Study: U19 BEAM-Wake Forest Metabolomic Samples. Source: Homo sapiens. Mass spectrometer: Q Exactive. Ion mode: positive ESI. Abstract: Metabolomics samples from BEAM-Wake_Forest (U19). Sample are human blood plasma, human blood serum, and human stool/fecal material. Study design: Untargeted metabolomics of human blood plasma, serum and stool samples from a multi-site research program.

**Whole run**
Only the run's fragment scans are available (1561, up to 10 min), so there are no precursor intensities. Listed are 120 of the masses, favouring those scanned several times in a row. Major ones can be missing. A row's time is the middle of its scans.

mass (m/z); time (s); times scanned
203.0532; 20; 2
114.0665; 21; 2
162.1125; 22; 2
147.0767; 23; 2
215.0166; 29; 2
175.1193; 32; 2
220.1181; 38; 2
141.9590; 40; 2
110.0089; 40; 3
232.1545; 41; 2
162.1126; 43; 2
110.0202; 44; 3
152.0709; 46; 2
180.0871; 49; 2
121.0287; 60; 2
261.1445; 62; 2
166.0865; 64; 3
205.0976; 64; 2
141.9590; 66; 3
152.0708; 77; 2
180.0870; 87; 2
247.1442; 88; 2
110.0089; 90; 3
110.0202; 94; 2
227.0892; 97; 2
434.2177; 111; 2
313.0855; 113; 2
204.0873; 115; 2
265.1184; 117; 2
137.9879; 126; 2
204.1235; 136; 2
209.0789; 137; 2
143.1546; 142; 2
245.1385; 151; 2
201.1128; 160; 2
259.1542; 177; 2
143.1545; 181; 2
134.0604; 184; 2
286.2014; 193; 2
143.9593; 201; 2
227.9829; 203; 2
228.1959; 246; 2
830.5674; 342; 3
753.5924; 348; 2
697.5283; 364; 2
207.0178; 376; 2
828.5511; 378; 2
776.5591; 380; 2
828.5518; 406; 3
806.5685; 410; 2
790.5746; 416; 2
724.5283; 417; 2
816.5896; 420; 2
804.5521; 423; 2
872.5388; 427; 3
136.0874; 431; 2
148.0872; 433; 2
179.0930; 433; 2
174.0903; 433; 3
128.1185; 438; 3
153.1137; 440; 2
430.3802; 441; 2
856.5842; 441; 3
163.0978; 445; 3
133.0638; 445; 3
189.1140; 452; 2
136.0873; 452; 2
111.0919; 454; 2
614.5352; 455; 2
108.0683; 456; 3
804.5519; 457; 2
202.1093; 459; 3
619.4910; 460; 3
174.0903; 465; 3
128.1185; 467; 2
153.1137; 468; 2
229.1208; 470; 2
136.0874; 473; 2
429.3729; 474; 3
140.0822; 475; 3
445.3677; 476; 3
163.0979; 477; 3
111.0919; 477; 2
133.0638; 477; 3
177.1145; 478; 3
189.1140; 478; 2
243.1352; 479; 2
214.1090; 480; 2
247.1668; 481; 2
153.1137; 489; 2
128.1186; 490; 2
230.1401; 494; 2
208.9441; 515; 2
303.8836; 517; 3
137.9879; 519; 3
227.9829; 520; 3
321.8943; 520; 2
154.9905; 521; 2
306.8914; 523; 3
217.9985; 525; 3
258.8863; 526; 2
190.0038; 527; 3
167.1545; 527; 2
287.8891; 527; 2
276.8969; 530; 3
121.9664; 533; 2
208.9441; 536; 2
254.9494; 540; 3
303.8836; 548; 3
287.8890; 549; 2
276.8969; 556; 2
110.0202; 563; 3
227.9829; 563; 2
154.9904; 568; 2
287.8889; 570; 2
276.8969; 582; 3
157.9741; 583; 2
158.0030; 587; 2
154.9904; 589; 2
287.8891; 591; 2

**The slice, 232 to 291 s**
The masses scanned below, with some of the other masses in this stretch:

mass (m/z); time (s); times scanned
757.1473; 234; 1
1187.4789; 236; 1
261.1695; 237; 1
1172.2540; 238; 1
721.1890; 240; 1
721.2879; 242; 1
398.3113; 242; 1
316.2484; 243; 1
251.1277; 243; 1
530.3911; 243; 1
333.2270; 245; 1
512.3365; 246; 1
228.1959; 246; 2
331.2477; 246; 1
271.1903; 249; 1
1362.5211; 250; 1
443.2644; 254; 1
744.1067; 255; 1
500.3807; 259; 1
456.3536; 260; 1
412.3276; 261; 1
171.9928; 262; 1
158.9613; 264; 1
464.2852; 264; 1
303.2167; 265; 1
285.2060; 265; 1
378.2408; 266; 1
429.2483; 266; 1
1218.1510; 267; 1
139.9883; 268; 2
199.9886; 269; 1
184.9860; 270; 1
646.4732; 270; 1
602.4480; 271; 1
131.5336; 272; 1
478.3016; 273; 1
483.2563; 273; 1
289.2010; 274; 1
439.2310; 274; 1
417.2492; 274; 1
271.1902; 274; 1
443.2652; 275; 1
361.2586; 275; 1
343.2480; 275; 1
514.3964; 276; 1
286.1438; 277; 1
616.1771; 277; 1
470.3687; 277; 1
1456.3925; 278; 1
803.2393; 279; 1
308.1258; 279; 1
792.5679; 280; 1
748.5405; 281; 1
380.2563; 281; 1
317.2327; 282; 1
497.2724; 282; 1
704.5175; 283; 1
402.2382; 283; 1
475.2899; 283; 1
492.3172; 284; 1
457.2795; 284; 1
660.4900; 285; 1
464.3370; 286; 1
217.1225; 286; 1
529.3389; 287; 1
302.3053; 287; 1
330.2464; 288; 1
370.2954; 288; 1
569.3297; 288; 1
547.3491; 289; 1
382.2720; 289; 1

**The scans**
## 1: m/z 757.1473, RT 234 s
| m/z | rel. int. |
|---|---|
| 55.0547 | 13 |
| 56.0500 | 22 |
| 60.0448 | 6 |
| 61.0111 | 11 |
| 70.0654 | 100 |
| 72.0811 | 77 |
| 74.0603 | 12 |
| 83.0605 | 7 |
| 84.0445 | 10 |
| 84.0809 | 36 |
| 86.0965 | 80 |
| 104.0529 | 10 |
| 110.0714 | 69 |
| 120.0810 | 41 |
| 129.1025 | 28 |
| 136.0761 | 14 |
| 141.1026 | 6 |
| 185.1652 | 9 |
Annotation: Fragments with one fitting formula: 141.1026 C7H13N2O+, 136.0761 C8H10NO+, 129.1025 C6H13N2O+, 120.0810 C8H10N+, 110.0714 C5H8N3+, 86.0965 C5H12N+, 84.0809 C5H10N+, 84.0445 C4H6NO+, 83.0605 C4H7N2+, 74.0603 C3H8NO+, 72.0811 C4H10N+, 70.0654 C4H8N+, 60.0448 C2H6NO+, 56.0500 C3H6N+, 55.0547 C4H7+.

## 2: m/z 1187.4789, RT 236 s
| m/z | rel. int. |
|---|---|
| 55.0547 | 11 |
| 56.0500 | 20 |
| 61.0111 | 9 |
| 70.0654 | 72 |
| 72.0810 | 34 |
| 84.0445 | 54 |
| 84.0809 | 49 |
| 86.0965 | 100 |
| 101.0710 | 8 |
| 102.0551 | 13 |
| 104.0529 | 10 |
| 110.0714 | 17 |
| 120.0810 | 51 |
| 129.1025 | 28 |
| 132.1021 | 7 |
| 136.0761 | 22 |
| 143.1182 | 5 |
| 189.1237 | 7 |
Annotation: Fragments with one fitting formula: 143.1182 C7H15N2O+, 136.0761 C8H10NO+, 132.1021 C6H14NO2+, 129.1025 C6H13N2O+, 120.0810 C8H10N+, 110.0714 C5H8N3+, 102.0551 C4H8NO2+, 101.0710 C4H9N2O+, 86.0965 C5H12N+, 84.0809 C5H10N+, 84.0445 C4H6NO+, 72.0810 C4H10N+, 70.0654 C4H8N+, 56.0500 C3H6N+, 55.0547 C4H7+.

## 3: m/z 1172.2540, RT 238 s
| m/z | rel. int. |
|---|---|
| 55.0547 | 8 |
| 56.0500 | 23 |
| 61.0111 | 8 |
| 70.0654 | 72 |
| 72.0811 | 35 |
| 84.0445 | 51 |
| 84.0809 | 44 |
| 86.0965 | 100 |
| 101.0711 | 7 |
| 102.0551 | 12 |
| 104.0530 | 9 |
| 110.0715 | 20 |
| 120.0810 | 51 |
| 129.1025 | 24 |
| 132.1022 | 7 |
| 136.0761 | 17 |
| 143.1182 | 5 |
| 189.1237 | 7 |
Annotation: Fragments with one fitting formula: 136.0761 C8H10NO+, 132.1022 C6H14NO2+, 129.1025 C6H13N2O+, 120.0810 C8H10N+, 110.0715 C5H8N3+, 102.0551 C4H8NO2+, 101.0711 C4H9N2O+, 86.0965 C5H12N+, 84.0809 C5H10N+, 84.0445 C4H6NO+, 72.0811 C4H10N+, 70.0654 C4H8N+, 56.0500 C3H6N+, 55.0547 C4H7+.

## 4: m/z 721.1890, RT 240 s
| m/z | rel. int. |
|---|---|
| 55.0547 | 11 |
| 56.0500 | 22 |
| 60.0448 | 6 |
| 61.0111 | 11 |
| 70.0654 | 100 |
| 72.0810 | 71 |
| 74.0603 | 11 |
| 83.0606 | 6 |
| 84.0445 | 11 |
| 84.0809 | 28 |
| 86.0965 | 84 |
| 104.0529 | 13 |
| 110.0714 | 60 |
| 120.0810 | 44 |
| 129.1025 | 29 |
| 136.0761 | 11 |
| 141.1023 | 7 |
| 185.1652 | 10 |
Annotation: Fragments with one fitting formula: 141.1023 C7H13N2O+, 136.0761 C8H10NO+, 129.1025 C6H13N2O+, 120.0810 C8H10N+, 110.0714 C5H8N3+, 86.0965 C5H12N+, 84.0809 C5H10N+, 84.0445 C4H6NO+, 83.0606 C4H7N2+, 74.0603 C3H8NO+, 72.0810 C4H10N+, 70.0654 C4H8N+, 60.0448 C2H6NO+, 56.0500 C3H6N+, 55.0547 C4H7+.

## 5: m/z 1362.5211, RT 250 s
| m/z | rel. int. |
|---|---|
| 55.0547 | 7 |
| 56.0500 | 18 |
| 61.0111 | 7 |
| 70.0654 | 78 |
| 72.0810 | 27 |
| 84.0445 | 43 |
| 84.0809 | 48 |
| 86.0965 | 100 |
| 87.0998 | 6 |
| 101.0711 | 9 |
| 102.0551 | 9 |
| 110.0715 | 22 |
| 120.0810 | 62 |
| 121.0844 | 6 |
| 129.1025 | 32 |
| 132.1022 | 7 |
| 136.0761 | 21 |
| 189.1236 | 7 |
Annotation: Fragments with one fitting formula: 136.0761 C8H10NO+, 132.1022 C6H14NO2+, 129.1025 C6H13N2O+, 120.0810 C8H10N+, 110.0715 C5H8N3+, 102.0551 C4H8NO2+, 101.0711 C4H9N2O+, 86.0965 C5H12N+, 84.0809 C5H10N+, 84.0445 C4H6NO+, 72.0810 C4H10N+, 70.0654 C4H8N+, 56.0500 C3H6N+, 55.0547 C4H7+.

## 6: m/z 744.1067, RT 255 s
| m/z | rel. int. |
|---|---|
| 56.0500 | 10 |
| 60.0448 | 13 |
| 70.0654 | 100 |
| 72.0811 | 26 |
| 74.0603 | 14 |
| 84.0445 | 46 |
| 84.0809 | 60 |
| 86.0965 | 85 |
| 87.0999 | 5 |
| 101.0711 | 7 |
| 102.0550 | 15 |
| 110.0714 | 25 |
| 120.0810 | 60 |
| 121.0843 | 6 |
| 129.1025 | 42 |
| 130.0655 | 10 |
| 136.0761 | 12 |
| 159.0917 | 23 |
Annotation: Fragments with one fitting formula: 159.0917 C10H11N2+, 136.0761 C8H10NO+, 130.0655 C9H8N+, 129.1025 C6H13N2O+, 120.0810 C8H10N+, 110.0714 C5H8N3+, 102.0550 C4H8NO2+, 101.0711 C4H9N2O+, 86.0965 C5H12N+, 84.0809 C5H10N+, 84.0445 C4H6NO+, 74.0603 C3H8NO+, 72.0811 C4H10N+, 70.0654 C4H8N+, 60.0448 C2H6NO+, 56.0500 C3H6N+.

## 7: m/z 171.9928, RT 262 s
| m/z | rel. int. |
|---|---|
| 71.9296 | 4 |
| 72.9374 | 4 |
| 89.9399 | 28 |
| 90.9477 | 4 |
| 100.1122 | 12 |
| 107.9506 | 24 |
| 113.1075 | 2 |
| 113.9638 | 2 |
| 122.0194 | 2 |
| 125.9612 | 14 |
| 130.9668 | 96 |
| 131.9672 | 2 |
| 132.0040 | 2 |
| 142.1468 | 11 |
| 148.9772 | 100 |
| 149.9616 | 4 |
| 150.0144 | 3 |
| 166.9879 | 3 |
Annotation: Reads as inorganic or metal-containing ion. Estimated probability 0.80.

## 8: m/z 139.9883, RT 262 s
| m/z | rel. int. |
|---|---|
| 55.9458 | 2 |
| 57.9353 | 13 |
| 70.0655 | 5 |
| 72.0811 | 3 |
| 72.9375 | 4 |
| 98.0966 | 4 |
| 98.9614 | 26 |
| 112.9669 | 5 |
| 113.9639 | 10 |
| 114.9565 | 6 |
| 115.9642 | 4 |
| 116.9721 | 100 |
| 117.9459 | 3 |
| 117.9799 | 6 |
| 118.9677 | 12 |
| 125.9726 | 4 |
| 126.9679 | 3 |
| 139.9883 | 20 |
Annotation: Reads as inorganic or metal-containing ion. Estimated probability 0.80.

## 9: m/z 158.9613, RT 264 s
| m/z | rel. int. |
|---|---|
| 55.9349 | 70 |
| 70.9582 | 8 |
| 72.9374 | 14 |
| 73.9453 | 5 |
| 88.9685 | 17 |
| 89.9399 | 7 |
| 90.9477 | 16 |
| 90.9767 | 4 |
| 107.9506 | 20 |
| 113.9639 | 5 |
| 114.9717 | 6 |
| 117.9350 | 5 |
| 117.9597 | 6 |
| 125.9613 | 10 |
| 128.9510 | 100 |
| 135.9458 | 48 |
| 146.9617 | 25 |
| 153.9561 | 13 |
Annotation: Reads as salt cluster ion. Estimated probability 0.80.

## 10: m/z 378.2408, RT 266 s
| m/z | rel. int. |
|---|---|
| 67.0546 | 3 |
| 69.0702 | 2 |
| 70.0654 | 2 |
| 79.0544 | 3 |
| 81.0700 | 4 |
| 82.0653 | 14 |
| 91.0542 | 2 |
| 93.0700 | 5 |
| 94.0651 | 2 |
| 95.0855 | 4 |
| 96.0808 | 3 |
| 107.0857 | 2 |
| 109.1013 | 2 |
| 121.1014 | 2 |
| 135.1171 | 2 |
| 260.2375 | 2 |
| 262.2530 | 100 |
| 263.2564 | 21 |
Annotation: Composition C18H37NO5P+; not identified further. Much of the strong signal is not assigned to this ion.

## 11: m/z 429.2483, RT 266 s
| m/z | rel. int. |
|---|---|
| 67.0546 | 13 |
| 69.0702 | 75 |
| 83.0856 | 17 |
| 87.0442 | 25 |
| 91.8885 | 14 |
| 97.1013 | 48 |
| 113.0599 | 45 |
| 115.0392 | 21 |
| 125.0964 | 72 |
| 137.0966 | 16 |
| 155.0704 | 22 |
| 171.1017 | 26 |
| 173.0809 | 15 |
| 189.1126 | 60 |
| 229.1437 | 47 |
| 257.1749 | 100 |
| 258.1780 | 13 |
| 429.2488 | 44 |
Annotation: Ion C22H37O8+, likely [M+H]+ of C22H36O8; structure open. Estimated probability 0.81.
Annotated peaks:
  67.0546 = C5H7+
  69.0702 = C5H9+
  83.0856 = C6H11+
  87.0442 = C4H7O2+
  97.1013 = C7H13+
  113.0599 = C6H9O2+
  115.0392 = C5H7O3+
  125.0964 = C8H13O+
  137.0966 = C9H13O+
  155.0704 = C8H11O3+
  171.1017 = C9H15O3+
  173.0809 = C8H13O4+
  189.1126 = C9H17O4+
  229.1437 = C12H21O4+
  257.1749 = C14H25O4+
  429.2488 = C22H37O8+ (precursor)

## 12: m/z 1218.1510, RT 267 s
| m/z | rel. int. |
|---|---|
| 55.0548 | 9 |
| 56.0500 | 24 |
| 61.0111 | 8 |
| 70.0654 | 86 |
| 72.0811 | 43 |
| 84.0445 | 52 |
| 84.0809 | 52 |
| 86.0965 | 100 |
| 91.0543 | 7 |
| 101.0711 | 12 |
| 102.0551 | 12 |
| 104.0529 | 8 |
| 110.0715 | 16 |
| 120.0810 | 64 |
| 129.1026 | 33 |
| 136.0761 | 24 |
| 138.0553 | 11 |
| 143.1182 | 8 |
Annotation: Fragments with one fitting formula: 143.1182 C7H15N2O+, 138.0553 C7H8NO2+, 136.0761 C8H10NO+, 129.1026 C6H13N2O+, 120.0810 C8H10N+, 110.0715 C5H8N3+, 102.0551 C4H8NO2+, 101.0711 C4H9N2O+, 91.0543 C7H7+, 86.0965 C5H12N+, 84.0809 C5H10N+, 84.0445 C4H6NO+, 72.0811 C4H10N+, 70.0654 C4H8N+, 56.0500 C3H6N+.

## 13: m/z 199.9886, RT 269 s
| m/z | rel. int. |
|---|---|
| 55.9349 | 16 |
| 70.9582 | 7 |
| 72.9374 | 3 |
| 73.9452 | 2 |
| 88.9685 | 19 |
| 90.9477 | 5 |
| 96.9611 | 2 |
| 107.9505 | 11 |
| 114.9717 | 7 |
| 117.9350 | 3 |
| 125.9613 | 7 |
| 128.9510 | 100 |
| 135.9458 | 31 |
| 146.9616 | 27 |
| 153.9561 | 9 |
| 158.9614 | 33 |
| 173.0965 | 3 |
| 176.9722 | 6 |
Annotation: Reads as inorganic or metal-containing ion. Estimated probability 0.80.

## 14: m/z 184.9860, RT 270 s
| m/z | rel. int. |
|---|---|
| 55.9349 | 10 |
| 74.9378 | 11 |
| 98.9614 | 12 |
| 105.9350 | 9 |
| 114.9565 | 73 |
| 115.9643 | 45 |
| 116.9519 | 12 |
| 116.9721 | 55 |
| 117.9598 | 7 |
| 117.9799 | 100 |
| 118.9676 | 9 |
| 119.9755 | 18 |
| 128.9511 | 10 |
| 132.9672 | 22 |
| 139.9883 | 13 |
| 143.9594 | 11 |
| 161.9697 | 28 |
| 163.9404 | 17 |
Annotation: Reads as inorganic or metal-containing ion. Estimated probability 0.80.

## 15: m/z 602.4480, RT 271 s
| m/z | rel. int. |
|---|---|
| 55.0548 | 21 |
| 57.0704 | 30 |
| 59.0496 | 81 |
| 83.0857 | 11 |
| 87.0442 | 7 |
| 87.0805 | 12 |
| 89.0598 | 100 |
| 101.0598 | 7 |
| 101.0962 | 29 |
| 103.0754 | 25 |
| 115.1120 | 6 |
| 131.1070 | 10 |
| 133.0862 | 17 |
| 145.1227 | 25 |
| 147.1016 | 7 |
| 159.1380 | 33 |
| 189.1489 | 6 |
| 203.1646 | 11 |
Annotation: [M+NH4]+ of C29H60O11; a weak lead is CCCCCOCCOCCOCCOCCOCCOCCOCCOCCOCCOCCOCCCC or something close to it. Estimated probability 0.52.
Annotated peaks:
  55.0548 = C4H7+
  57.0704 = C4H9+
  59.0496 = C3H7O+
  83.0857 = C6H11+
  87.0442 = C4H7O2+
  87.0805 = C5H11O+
  89.0598 = C4H9O2+
  101.0598 = C5H9O2+
  101.0962 = C6H13O+
  103.0754 = C5H11O2+
  115.1120 = C7H15O+
  131.1070 = C7H15O2+
  133.0862 = C6H13O3+
  145.1227 = C8H17O2+
  147.1016 = C7H15O3+
  159.1380 = C9H19O2+
  189.1489 = C10H21O3+
  203.1646 = C11H23O3+

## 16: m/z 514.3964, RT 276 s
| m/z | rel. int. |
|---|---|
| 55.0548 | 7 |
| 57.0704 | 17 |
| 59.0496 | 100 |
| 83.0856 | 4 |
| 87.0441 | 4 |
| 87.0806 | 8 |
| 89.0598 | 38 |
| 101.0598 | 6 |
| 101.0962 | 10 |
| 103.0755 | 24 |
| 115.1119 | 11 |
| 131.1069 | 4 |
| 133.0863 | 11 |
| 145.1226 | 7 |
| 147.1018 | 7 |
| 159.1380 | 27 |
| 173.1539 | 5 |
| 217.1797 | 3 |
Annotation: Best ion formula, uncertain: C25H56NO9+. Estimated probability 0.58.
Annotated peaks:
  55.0548 = C4H7+
  57.0704 = C4H9+
  59.0496 = C3H7O+
  87.0806 = C5H11O+
  89.0598 = C4H9O2+
  101.0598 = C5H9O2+
  101.0962 = C6H13O+
  103.0755 = C5H11O2+
  115.1119 = C7H15O+
  131.1069 = C7H15O2+
  133.0863 = C6H13O3+
  145.1226 = C8H17O2+
  147.1018 = C7H15O3+
  159.1380 = C9H19O2+
  173.1539 = C10H21O2+

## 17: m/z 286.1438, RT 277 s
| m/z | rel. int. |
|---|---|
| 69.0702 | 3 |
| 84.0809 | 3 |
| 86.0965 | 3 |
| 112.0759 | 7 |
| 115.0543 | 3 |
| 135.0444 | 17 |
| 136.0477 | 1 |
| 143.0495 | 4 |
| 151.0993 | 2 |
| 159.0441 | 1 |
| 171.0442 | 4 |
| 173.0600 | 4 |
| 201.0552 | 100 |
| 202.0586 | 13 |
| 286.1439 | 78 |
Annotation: [M+H]+, C17H19NO3, O=C(C=CC=Cc1ccc2c(c1)OCO2)N1CCCCC1, Piperine [level 2].
Annotated peaks:
  69.0702 = C5H9+
  84.0809 = C5H10N+ tetrahydropyridinium (piperidine type)
  86.0965 = C5H12N+ (*N1CCCCC1)
  112.0759 = C6H10NO+ (*C(=O)N1CCCCC1)
  115.0543 = C9H7+
  135.0444 = C8H7O2+
  143.0495 = C10H7O+
  159.0441 = C10H7O2+
  171.0442 = C11H7O2+
  173.0600 = C11H9O2+ (*C=CC=Cc1ccc2c(c1)OCO2)
  201.0552 = C12H9O3+ (*C(=O)C=CC=Cc1ccc2c(c1)OCO2)
  286.1439 = C17H20NO3+ (precursor)

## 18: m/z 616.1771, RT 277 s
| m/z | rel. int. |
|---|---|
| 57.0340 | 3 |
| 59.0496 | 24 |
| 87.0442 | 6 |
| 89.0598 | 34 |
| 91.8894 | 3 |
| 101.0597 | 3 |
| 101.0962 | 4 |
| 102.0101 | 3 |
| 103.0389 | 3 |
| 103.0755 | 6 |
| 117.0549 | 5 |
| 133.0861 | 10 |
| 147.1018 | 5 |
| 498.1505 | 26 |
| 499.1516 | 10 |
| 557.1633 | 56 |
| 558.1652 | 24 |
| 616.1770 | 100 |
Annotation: Fragments with one fitting formula: 147.1018 C7H15O3+, 133.0861 C6H13O3+, 117.0549 C5H9O3+, 103.0755 C5H11O2+, 103.0389 C4H7O3+, 101.0962 C6H13O+, 101.0597 C5H9O2+, 89.0598 C4H9O2+, 87.0442 C4H7O2+, 59.0496 C3H7O+, 57.0340 C3H5O+.

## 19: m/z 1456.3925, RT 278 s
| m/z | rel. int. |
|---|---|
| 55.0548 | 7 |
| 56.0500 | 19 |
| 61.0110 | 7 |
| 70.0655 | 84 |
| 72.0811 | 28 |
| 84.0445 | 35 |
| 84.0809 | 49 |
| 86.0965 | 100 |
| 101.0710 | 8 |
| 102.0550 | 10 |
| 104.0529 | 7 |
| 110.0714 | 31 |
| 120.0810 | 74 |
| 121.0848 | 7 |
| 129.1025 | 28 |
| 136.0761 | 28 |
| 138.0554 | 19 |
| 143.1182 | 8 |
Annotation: Fragments with one fitting formula: 143.1182 C7H15N2O+, 138.0554 C7H8NO2+, 136.0761 C8H10NO+, 129.1025 C6H13N2O+, 120.0810 C8H10N+, 110.0714 C5H8N3+, 102.0550 C4H8NO2+, 101.0710 C4H9N2O+, 86.0965 C5H12N+, 84.0809 C5H10N+, 84.0445 C4H6NO+, 72.0811 C4H10N+, 70.0655 C4H8N+, 56.0500 C3H6N+, 55.0548 C4H7+.

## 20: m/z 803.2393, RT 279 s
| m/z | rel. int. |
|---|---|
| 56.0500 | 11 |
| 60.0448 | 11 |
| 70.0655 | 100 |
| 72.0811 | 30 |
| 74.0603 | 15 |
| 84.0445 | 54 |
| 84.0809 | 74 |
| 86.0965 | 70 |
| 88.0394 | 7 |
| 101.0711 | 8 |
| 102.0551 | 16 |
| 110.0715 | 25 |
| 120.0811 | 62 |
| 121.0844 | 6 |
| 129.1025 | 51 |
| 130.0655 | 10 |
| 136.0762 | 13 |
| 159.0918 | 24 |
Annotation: Fragments with one fitting formula: 159.0918 C10H11N2+, 136.0762 C8H10NO+, 130.0655 C9H8N+, 129.1025 C6H13N2O+, 120.0811 C8H10N+, 110.0715 C5H8N3+, 102.0551 C4H8NO2+, 101.0711 C4H9N2O+, 88.0394 C3H6NO2+, 86.0965 C5H12N+, 84.0809 C5H10N+, 84.0445 C4H6NO+, 74.0603 C3H8NO+, 72.0811 C4H10N+, 70.0655 C4H8N+, 60.0448 C2H6NO+, 56.0500 C3H6N+.

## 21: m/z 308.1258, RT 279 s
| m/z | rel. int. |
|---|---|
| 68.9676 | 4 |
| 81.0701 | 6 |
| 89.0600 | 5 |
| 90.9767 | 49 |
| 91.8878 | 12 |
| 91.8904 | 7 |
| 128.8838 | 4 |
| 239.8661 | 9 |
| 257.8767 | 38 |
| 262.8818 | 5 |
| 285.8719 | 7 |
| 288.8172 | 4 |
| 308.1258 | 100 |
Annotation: Comes out with scan 17, and the two masses fit one molecule, C17H19NO3, as [M+H]+ there and [M+Na]+ here. So this ion is probably C17H19NNaO3+.

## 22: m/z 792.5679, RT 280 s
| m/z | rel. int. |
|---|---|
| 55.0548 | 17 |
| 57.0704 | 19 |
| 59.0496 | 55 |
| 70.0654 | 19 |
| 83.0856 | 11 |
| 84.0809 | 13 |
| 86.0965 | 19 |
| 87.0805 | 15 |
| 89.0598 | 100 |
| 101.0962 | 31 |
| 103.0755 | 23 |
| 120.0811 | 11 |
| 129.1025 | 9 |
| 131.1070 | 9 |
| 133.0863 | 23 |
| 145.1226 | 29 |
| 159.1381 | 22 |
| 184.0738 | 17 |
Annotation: Best ion formula, uncertain: C38H82NO15+. A better scan would help confirm this. Estimated probability 0.75.
Annotated peaks:
  55.0548 = C4H7+
  57.0704 = C4H9+
  59.0496 = C3H7O+
  83.0856 = C6H11+
  87.0805 = C5H11O+
  89.0598 = C4H9O2+
  101.0962 = C6H13O+
  103.0755 = C5H11O2+
  131.1070 = C7H15O2+
  133.0863 = C6H13O3+
  145.1226 = C8H17O2+
  159.1381 = C9H19O2+

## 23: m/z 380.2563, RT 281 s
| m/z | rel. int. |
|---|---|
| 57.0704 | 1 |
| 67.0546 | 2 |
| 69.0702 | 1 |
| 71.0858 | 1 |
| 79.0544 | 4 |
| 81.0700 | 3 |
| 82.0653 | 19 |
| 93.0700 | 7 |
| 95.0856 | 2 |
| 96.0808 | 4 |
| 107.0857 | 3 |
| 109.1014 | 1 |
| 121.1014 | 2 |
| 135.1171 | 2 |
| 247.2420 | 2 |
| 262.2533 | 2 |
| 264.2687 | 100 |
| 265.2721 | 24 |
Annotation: Likely the lipid SPBP 18:1;O2 (C18H38NO5P, [M+H]+). Much of the strong signal is not assigned to this ion.

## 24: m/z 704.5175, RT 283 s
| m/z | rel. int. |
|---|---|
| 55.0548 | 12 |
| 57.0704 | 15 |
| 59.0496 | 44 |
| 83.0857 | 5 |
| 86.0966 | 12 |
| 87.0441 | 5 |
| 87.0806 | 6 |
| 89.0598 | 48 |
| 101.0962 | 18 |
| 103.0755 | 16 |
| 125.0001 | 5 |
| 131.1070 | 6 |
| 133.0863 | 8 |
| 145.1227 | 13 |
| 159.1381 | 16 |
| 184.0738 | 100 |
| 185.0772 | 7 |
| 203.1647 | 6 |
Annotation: Fragments with one fitting formula: 159.1381 C9H19O2+, 145.1227 C8H17O2+, 133.0863 C6H13O3+, 131.1070 C7H15O2+, 103.0755 C5H11O2+, 101.0962 C6H13O+, 89.0598 C4H9O2+, 87.0806 C5H11O+, 86.0966 C5H12N+, 59.0496 C3H7O+, 57.0704 C4H9+, 55.0548 C4H7+.

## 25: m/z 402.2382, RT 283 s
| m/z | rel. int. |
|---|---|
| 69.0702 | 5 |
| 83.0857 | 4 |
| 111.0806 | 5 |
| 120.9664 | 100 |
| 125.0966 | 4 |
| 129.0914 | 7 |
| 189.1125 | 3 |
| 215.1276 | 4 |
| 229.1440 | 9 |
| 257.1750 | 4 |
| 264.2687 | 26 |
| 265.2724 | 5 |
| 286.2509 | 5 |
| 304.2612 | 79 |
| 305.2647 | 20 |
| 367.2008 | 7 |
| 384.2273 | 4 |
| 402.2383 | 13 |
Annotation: Elutes with scan 23, and the two masses fit one molecule, C18H38NO5P, as [M+H]+ there and [M+Na]+ here. So this ion is probably C18H38NNaO5P+.

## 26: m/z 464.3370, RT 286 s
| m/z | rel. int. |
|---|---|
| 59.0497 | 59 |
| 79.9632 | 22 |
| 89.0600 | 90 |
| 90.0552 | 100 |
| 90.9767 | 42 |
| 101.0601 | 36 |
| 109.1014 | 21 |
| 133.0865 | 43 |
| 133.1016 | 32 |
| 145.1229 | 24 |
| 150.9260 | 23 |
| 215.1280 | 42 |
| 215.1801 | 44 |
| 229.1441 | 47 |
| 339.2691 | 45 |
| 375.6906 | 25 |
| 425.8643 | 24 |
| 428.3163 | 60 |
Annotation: [M+H]+ of C27H45NO5; probably Ala-DCA, CC(NC(=O)CCC(C)C1CCC2C3CCC4CC(O)CCC4(C)C3CC(O)C12C)C(=O)O or a near isomer. A better scan would help confirm this. Estimated probability 0.80.
Annotated peaks:
  59.0497 = C3H7O+
  90.0552 = C3H8NO2+
  101.0601 = C5H9O2+
  109.1014 = C8H13+
  133.1016 = C10H13+
  145.1229 = C8H17O2+
  215.1280 = C11H19O4+
  215.1801 = C16H23+
  229.1441 = C12H21O4+
  339.2691 = C24H35O+
  428.3163 = C27H42NO3+ loss of 2 H2O

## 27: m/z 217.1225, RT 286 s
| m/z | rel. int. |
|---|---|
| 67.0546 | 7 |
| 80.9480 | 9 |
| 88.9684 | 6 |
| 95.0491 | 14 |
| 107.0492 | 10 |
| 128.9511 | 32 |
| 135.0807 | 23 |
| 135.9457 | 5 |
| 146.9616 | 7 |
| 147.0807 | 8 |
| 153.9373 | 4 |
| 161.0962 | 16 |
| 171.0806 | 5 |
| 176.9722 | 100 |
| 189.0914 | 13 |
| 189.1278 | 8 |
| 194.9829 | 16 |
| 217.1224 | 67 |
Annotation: Composition C14H17O2+; not identified further. Much of the strong signal is not assigned to this ion.

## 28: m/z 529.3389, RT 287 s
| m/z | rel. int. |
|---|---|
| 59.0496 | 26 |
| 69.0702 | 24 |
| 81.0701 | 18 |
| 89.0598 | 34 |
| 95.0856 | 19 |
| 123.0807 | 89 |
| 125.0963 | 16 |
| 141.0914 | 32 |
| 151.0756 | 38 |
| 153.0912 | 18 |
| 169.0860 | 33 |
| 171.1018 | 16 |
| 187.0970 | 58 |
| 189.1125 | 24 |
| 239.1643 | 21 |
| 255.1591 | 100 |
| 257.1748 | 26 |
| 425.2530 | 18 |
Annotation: Best ion formula, uncertain: C28H49O9+. A better scan would help confirm this. Estimated probability 0.78.
Annotated peaks:
  59.0496 = C3H7O+
  69.0702 = C5H9+
  81.0701 = C6H9+
  89.0598 = C4H9O2+
  95.0856 = C7H11+
  123.0807 = C8H11O+
  125.0963 = C8H13O+
  141.0914 = C8H13O2+
  151.0756 = C9H11O2+
  153.0912 = C9H13O2+
  169.0860 = C9H13O3+
  171.1018 = C9H15O3+
  187.0970 = C9H15O4+
  189.1125 = C9H17O4+
  239.1643 = C14H23O3+
  255.1591 = C14H23O4+
  257.1748 = C14H25O4+
  425.2530 = C23H37O7+

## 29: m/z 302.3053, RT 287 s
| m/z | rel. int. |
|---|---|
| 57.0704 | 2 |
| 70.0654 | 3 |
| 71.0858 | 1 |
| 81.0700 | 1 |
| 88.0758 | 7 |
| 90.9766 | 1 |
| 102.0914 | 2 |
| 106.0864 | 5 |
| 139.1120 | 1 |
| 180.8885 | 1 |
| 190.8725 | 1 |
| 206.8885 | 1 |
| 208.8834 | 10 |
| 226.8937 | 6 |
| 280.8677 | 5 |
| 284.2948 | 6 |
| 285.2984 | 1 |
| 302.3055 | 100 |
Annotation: Composition C18H40NO2+; not identified further.

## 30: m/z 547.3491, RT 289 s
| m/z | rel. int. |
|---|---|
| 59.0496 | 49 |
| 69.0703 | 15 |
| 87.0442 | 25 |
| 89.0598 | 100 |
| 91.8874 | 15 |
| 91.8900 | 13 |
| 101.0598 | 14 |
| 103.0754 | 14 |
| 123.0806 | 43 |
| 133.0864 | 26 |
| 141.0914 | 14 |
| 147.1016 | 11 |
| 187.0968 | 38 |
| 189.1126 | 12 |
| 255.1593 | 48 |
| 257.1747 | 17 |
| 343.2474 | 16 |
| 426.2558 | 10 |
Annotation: Fragments with one fitting formula: 147.1016 C7H15O3+, 141.0914 C8H13O2+, 133.0864 C6H13O3+, 123.0806 C8H11O+, 103.0754 C5H11O2+, 101.0598 C5H9O2+, 89.0598 C4H9O2+, 87.0442 C4H7O2+, 69.0703 C5H9+, 59.0496 C3H7O+. Formula candidates: C28H51O10+ 0.38.

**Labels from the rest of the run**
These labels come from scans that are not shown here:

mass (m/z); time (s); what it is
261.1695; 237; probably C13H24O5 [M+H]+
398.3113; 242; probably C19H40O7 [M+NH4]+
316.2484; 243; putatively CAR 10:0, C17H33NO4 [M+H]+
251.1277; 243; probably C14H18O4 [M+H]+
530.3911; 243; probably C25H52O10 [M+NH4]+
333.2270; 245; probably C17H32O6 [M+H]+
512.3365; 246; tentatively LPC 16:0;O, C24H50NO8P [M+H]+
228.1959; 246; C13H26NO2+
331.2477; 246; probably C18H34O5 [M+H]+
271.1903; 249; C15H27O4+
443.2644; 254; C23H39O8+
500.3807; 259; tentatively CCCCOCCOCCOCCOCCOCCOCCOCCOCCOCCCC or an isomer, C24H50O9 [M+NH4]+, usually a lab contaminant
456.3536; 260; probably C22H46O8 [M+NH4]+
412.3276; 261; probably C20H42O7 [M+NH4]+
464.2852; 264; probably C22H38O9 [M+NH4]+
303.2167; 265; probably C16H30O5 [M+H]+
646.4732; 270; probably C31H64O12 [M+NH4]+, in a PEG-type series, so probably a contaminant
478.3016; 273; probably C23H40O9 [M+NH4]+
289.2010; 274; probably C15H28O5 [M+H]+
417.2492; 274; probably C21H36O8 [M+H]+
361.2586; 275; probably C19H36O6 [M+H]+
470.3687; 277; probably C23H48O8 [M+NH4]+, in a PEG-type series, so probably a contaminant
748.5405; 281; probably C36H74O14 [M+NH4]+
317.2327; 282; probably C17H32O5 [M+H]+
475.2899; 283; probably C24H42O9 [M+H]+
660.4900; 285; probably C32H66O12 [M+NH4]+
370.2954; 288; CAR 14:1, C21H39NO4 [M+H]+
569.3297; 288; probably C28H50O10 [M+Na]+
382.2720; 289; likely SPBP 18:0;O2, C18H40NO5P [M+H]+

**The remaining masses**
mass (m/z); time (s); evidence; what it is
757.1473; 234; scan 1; unknown
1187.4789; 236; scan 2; unknown
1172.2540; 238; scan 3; unknown
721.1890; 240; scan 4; unknown
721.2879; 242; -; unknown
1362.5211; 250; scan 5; unknown
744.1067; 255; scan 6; unknown
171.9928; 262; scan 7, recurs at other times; probably an inorganic or metal-containing ion (perhaps background, or a peak's tail)
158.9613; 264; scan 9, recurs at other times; probably a salt cluster ion (perhaps background, or a peak's tail)
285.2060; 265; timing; probably [M+H-H2O]+ of the molecule that gives 303.2167 (C16H30O5)
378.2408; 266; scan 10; probably C18H37NO5P+ (the spectrum may be mixed)
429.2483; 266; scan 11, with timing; probably [M+H-H2O]+ of the molecule that gives 464.2852 (C22H38O9)
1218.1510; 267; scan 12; unknown
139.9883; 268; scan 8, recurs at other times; probably an inorganic or metal-containing ion (perhaps background, or a peak's tail)
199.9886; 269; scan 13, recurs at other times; probably an inorganic or metal-containing ion (perhaps background, or a peak's tail)
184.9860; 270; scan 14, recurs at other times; probably an inorganic or metal-containing ion (perhaps background, or a peak's tail)
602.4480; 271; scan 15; tentatively CCCCCOCCOCCOCCOCCOCCOCCOCCOCCOCCOCCOCCCC or an isomer, C29H60O11 [M+NH4]+, usually a lab contaminant
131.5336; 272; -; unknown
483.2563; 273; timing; probably [M+Na]+ of the molecule that gives 478.3016 (C23H40O9)
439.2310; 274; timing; probably [M+Na]+ of the molecule that gives 417.2492 (C21H36O8)
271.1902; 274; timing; probably [M+H-H2O]+ of the molecule that gives 289.2010 (C15H28O5)
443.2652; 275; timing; probably [M+H-H2O]+ of the molecule that gives 478.3016 (C23H40O9)
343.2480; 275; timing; probably [M+H-H2O]+ of the molecule that gives 361.2586 (C19H36O6)
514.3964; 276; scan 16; tentatively C25H56NO9+, in a PEG-type series, so probably a contaminant
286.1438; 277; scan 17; putatively Piperine, C17H19NO3 [M+H]+
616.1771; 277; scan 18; unknown
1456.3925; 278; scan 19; unknown
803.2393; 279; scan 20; unknown
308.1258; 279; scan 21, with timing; probably [M+Na]+ of the molecule that gives 286.1438 (putatively Piperine)
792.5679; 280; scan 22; tentatively C38H82NO15+
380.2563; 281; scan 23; likely SPBP 18:1;O2, C18H38NO5P [M+H]+ (the spectrum may be mixed)
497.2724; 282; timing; probably [M+Na]+ of the molecule that gives 475.2899 (C24H42O9)
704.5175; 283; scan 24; unknown
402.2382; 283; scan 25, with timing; probably [M+Na]+ of the molecule that gives 380.2563 (likely SPBP 18:1;O2)
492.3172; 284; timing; probably [M+NH4]+ of the molecule that gives 475.2899 (C24H42O9)
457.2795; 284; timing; probably [M+H-H2O]+ of the molecule that gives 475.2899 (C24H42O9)
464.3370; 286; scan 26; likely Ala-DCA or an isomer, C27H45NO5 [M+H]+
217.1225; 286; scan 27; probably C14H17O2+ (the spectrum may be mixed)
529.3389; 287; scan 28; tentatively C28H49O9+
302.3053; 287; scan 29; probably C18H40NO2+
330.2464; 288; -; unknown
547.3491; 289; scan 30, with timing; probably [M+H]+ of the molecule that gives 569.3297 (C28H50O10)

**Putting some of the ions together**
- At 264 s, 2 masses probably come from one molecule, C22H38O9: 464.2852 [M+NH4]+ and 429.2483 [M+H-H2O]+.
- At 265 s, 2 masses probably come from one molecule, C16H30O5: 303.2167 [M+H]+ and 285.2060 [M+H-H2O]+.
- At 273 s, 3 masses probably come from one molecule, C23H40O9: 478.3016 [M+NH4]+, 483.2563 [M+Na]+ and 443.2652 [M+H-H2O]+.
- At 274 s, 2 masses probably come from one molecule, C15H28O5: 289.2010 [M+H]+ and 271.1902 [M+H-H2O]+.
- At 274 s, 2 masses probably come from one molecule, C21H36O8: 417.2492 [M+H]+ and 439.2310 [M+Na]+.
- At 275 s, 2 masses probably come from one molecule, C19H36O6: 361.2586 [M+H]+ and 343.2480 [M+H-H2O]+.
- At 277 s, 2 masses probably come from one molecule, putatively Piperine (C17H19NO3): 286.1438 [M+H]+ and 308.1258 [M+Na]+.
- At 281 s, 2 masses probably come from one molecule, likely SPBP 18:1;O2 (C18H38NO5P): 380.2563 [M+H]+ and 402.2382 [M+Na]+.
- At 283 s, 4 masses probably come from one molecule, C24H42O9: 475.2899 [M+H]+, 497.2724 [M+Na]+, 492.3172 [M+NH4]+ and 457.2795 [M+H-H2O]+.
- At 288 s, 2 masses probably come from one molecule, C28H50O10: 569.3297 [M+Na]+ and 547.3491 [M+H]+.